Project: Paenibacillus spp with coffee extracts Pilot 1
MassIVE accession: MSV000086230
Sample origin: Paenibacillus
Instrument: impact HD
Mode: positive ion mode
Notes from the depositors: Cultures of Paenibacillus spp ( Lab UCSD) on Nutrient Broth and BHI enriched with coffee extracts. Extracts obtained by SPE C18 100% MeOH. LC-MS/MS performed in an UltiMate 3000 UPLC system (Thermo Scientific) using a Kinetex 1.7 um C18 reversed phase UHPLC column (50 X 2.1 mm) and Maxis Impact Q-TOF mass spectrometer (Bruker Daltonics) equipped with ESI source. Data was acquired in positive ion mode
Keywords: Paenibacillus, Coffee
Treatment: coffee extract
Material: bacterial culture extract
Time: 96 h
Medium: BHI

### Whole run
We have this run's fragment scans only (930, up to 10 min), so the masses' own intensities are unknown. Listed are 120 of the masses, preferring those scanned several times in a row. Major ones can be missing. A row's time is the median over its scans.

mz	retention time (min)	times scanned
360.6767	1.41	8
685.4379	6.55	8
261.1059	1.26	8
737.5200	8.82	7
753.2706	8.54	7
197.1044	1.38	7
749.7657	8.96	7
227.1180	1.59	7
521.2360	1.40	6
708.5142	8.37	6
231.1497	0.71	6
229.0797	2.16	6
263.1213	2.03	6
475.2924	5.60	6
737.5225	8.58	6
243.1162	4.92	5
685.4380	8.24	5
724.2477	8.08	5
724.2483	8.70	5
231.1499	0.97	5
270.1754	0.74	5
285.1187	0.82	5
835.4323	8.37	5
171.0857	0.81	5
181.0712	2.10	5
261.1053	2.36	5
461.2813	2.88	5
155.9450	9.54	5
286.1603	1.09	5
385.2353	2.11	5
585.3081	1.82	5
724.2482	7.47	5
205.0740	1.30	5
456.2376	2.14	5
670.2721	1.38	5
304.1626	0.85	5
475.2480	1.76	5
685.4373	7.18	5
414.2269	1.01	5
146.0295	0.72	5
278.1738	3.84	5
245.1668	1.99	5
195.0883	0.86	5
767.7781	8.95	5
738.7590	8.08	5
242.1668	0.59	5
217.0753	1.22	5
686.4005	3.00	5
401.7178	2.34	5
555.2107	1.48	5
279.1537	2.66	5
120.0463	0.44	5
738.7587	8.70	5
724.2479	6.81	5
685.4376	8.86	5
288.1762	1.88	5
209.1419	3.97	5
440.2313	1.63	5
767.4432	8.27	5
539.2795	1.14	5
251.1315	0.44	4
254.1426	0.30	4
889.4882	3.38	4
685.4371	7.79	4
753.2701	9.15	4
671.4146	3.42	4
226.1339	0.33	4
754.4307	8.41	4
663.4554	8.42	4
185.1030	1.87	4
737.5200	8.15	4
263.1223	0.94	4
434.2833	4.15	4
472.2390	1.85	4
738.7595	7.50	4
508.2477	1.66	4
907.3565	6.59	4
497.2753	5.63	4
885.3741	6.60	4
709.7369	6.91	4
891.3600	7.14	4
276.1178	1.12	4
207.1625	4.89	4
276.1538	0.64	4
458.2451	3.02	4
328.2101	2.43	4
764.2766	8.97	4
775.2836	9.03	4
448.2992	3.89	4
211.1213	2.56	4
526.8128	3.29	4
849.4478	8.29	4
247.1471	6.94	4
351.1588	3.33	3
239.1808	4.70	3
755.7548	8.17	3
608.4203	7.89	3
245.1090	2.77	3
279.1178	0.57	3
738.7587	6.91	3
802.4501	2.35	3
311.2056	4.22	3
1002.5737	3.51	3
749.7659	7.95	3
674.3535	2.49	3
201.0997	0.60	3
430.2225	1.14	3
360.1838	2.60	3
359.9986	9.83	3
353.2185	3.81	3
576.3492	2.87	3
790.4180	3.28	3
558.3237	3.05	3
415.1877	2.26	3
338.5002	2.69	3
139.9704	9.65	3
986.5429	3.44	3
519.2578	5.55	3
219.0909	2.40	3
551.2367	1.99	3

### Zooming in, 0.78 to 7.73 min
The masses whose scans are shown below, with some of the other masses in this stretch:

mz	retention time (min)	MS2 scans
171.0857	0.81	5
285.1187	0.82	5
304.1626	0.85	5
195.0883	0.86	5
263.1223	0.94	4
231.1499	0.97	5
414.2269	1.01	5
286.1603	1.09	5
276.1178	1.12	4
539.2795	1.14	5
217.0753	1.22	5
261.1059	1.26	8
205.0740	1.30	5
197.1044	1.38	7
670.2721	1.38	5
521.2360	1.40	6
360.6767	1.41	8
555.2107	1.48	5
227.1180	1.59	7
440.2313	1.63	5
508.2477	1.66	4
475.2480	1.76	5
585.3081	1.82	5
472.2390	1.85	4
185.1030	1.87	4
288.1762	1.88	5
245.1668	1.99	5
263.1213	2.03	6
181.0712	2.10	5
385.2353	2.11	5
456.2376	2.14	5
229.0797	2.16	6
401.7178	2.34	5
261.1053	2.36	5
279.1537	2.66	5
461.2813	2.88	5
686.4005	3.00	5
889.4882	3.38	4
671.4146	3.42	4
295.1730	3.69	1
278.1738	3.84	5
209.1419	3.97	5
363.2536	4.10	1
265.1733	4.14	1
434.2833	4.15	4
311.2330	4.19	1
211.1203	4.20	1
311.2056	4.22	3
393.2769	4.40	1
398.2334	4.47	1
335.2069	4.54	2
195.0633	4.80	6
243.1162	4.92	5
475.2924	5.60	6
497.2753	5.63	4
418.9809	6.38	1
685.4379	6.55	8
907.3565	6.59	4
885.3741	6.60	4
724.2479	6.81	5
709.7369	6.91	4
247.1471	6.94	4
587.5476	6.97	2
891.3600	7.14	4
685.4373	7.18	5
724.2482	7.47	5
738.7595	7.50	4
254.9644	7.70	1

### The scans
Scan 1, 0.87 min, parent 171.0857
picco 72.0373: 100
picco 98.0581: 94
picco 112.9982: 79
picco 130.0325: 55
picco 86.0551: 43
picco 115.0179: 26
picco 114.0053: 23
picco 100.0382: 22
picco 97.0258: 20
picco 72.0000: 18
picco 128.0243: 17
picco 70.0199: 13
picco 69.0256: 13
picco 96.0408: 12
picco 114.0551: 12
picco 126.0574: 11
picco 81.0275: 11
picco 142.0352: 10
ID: Formula: undetermined. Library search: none.

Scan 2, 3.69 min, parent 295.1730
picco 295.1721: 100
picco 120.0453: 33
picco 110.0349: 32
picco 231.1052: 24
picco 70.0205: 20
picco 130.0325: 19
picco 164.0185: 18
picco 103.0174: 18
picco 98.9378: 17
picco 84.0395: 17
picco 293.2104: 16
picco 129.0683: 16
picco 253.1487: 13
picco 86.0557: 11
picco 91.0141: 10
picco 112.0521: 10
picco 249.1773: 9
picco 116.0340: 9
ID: Small ions: 116.0340 C4H6NO3+. Formula: undetermined. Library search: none.

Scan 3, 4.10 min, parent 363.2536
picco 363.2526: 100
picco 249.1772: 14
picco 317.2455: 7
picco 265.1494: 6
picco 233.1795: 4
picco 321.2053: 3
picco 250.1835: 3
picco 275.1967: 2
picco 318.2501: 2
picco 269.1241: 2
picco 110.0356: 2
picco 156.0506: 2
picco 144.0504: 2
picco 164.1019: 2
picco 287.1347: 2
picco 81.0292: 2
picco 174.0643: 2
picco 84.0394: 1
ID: Best ion formula, uncertain: C22H35O4+.

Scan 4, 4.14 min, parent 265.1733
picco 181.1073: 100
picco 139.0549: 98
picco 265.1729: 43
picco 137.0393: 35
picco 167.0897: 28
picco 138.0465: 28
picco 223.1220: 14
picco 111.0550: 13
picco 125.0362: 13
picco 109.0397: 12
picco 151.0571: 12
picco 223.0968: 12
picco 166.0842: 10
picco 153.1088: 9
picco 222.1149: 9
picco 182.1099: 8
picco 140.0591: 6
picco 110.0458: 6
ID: Formula: undetermined. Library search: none.

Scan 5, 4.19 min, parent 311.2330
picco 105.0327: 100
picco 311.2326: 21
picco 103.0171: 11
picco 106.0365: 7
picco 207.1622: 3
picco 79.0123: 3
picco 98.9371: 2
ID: Tentative formulas, best first: C17H31N2O3+ 0.61. Top candidate: [M+H]+ of C17H30N2O3. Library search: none.

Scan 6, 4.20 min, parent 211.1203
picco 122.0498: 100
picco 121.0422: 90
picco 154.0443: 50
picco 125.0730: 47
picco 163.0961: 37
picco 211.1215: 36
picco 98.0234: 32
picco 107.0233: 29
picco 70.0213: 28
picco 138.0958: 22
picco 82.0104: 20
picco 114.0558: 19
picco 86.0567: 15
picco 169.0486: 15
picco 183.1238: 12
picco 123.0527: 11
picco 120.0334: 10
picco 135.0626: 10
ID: Neutral losses: CO to 183.1238. Small ions: 98.0234 C4H4NO2+. Formula: undetermined. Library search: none.

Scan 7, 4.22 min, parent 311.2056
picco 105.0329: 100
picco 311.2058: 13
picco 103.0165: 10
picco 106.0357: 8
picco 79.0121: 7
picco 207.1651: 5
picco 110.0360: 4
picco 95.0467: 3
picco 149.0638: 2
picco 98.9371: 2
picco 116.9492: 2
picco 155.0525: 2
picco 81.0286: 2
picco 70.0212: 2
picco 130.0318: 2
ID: Best ion formula, uncertain: C14H31O7+. The call may need more than this one scan. (p = 0.71).
Annotated peaks:
- 105.0329 = C7H5O+
- 311.2058 = precursor
Possible structures for C14H30O7 [M+H]+ (probability):
- CCC(CO)(COCCO)COCCOCCOCCO (in silico) 0.10
- CCC(CO)(CO)COCCOCCOCCOCCO 0.05
- something else 0.85

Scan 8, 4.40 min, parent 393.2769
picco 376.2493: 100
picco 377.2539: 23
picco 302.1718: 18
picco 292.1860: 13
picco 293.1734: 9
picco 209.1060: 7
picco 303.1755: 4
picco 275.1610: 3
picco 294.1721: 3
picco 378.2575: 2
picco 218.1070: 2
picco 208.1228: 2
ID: Neutral losses: NH3 to 376.2493. Tentative formulas, best first: C22H37N2O4+ 0.54. Assuming C22H37N2O4+: assigned ions: 376.2493 C22H34NO4+, 293.1734 C17H25O4+. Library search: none.

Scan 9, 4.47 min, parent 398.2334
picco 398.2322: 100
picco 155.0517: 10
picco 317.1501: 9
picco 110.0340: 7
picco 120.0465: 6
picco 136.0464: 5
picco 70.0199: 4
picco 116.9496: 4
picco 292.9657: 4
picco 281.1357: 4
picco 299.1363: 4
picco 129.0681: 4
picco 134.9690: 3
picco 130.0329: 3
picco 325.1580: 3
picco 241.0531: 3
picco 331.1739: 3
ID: Best ion formula, uncertain: C24H32NO4+. A better scan would help confirm this.

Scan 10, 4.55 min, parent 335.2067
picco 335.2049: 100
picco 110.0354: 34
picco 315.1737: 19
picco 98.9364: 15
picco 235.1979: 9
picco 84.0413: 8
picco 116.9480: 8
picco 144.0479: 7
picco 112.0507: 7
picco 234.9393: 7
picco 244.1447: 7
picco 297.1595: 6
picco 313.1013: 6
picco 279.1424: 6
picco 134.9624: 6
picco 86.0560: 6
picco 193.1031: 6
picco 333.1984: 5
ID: Neutral losses: C4H8 to 279.1424. Formula: undetermined. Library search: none.

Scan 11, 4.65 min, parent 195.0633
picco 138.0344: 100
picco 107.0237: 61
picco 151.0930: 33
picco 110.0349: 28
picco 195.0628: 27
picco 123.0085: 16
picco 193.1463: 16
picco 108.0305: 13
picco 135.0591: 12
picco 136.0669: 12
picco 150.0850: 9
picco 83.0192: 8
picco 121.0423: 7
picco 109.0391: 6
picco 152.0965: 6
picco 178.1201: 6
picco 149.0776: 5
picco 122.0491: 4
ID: Small ions: 110.0349 C4H4N3O+. Formula: undetermined. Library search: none.

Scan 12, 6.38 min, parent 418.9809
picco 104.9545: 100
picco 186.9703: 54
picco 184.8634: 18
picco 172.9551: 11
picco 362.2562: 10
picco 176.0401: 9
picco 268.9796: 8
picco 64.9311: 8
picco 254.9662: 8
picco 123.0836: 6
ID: Reads as inorganic or metal-containing ion. (p = 0.80)

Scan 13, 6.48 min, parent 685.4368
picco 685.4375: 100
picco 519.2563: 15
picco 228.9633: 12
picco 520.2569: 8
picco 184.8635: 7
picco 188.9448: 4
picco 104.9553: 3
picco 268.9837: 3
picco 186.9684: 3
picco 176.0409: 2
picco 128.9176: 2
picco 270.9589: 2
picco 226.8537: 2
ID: The ion is C42H63NaO4P+. Another ion of the same compound would help confirm this.

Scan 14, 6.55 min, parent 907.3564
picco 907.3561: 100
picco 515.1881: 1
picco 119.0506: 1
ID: Best ion formula, uncertain: C42H60NaO20+. A better scan would help confirm this. (p = 0.70).
Annotated peaks:
- 515.1881 = C25H32NaO10+
- 907.3561 = precursor

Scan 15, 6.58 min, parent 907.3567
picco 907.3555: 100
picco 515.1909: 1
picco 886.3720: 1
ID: Best ion formula, uncertain: C42H60NaO20+. A better scan would help confirm this. (p = 0.70)

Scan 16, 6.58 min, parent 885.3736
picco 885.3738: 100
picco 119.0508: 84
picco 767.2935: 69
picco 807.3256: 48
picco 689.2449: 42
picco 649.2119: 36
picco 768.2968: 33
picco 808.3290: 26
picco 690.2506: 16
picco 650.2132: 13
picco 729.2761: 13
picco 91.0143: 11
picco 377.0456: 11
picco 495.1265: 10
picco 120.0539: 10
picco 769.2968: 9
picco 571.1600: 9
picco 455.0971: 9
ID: Best ion formula, uncertain: C42H61O20+. Another ion of the same compound would help confirm this.

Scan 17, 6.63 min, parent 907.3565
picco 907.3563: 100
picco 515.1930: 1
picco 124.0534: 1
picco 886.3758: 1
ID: Best ion formula, uncertain: C42H60NaO20+. A better scan would help confirm this. (p = 0.70)

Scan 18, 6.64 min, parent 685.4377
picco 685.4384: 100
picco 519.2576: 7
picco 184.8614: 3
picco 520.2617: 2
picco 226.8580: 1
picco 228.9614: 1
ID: Best ion formula, uncertain: C42H63NaO4P+. Another ion of the same compound would help confirm this.

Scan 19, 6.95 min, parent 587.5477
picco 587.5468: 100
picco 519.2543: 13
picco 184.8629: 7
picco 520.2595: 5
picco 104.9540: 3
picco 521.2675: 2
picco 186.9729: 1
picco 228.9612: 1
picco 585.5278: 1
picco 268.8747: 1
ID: Reads as inorganic or metal-containing ion. A better scan would help confirm this. (p = 0.78)

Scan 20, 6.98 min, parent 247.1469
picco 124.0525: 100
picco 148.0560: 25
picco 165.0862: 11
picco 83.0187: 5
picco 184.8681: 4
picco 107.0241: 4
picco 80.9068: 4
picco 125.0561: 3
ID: Tentative formulas, best first: C11H23N2O2S+ 0.13. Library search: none.

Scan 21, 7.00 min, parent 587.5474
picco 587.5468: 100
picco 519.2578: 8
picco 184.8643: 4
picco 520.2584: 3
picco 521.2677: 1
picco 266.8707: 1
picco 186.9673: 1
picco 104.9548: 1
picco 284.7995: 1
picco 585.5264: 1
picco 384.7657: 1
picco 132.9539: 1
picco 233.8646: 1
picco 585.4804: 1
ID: Reads as inorganic or metal-containing ion. A better scan would help confirm this. (p = 0.78)

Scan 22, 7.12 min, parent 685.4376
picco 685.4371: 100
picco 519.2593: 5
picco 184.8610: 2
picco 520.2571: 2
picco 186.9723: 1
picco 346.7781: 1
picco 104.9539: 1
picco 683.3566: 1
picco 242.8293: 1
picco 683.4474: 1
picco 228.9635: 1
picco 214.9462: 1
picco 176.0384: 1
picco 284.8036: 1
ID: The ion is C42H63NaO4P+. Another ion of the same compound would help confirm this.

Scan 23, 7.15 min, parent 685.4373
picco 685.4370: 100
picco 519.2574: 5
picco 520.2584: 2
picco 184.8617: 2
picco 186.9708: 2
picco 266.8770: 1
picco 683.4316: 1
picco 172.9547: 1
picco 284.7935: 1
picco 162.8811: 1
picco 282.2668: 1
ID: The ion is C42H63NaO4P+. Another ion of the same compound would help confirm this.

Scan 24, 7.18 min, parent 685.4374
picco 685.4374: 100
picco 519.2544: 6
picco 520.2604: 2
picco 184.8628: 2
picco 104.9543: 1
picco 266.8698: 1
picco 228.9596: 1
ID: Best ion formula, uncertain: C42H63NaO4P+. Another ion of the same compound would help confirm this.

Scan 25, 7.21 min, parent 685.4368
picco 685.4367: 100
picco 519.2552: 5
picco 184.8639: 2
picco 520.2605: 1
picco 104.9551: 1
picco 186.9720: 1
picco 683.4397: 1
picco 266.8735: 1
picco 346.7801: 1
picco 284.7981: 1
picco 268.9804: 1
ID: Best ion formula, uncertain: C42H63NaO4P+. Another ion of the same compound would help confirm this.

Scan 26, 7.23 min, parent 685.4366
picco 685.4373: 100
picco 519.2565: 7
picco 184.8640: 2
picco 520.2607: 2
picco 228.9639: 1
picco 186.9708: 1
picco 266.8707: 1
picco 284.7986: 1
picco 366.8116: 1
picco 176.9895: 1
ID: Best ion formula, uncertain: C42H63NaO4P+. Another ion of the same compound would help confirm this.

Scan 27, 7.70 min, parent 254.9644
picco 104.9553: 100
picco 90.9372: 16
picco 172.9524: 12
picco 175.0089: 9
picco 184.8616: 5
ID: Reads as inorganic or metal-containing ion. (p = 0.80)

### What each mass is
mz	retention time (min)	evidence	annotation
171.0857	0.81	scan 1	unknown
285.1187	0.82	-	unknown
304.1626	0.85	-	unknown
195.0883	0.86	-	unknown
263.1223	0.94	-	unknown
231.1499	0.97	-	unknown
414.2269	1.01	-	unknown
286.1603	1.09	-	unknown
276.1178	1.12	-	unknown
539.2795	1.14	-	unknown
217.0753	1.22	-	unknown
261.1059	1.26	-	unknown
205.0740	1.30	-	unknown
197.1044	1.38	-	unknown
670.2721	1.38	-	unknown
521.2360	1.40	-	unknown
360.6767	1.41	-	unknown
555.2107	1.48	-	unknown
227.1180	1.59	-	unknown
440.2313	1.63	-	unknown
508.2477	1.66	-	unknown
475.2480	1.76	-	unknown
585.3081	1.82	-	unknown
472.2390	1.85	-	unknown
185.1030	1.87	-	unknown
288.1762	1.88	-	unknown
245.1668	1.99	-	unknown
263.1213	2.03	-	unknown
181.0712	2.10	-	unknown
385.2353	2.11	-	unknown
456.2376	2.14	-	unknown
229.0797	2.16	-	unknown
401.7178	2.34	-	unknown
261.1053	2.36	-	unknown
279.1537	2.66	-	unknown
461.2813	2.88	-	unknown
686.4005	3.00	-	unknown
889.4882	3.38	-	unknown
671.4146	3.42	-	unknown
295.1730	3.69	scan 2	unknown
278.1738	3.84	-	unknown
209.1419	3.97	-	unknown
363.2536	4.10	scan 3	tentatively C22H35O4+
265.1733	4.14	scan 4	unknown
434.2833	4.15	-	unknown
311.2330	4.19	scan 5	unknown
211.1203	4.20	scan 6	unknown
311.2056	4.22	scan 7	tentatively C14H31O7+
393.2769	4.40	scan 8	unknown
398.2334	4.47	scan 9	tentatively C24H32NO4+
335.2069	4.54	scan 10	unknown
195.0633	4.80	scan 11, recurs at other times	unknown (perhaps background, or a peak's tail)
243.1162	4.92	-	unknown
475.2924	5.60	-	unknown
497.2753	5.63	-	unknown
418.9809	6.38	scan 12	probably an inorganic or metal-containing ion
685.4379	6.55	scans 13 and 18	probably C42H63NaO4P+
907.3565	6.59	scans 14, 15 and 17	tentatively C42H60NaO20+
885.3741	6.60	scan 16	tentatively C42H61O20+
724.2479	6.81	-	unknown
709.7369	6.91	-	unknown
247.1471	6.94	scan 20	unknown
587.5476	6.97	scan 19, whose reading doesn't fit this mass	unknown
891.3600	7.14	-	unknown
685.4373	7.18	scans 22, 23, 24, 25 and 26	probably C42H63NaO4P+
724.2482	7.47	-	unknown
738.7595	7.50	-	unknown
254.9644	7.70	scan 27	probably an inorganic or metal-containing ion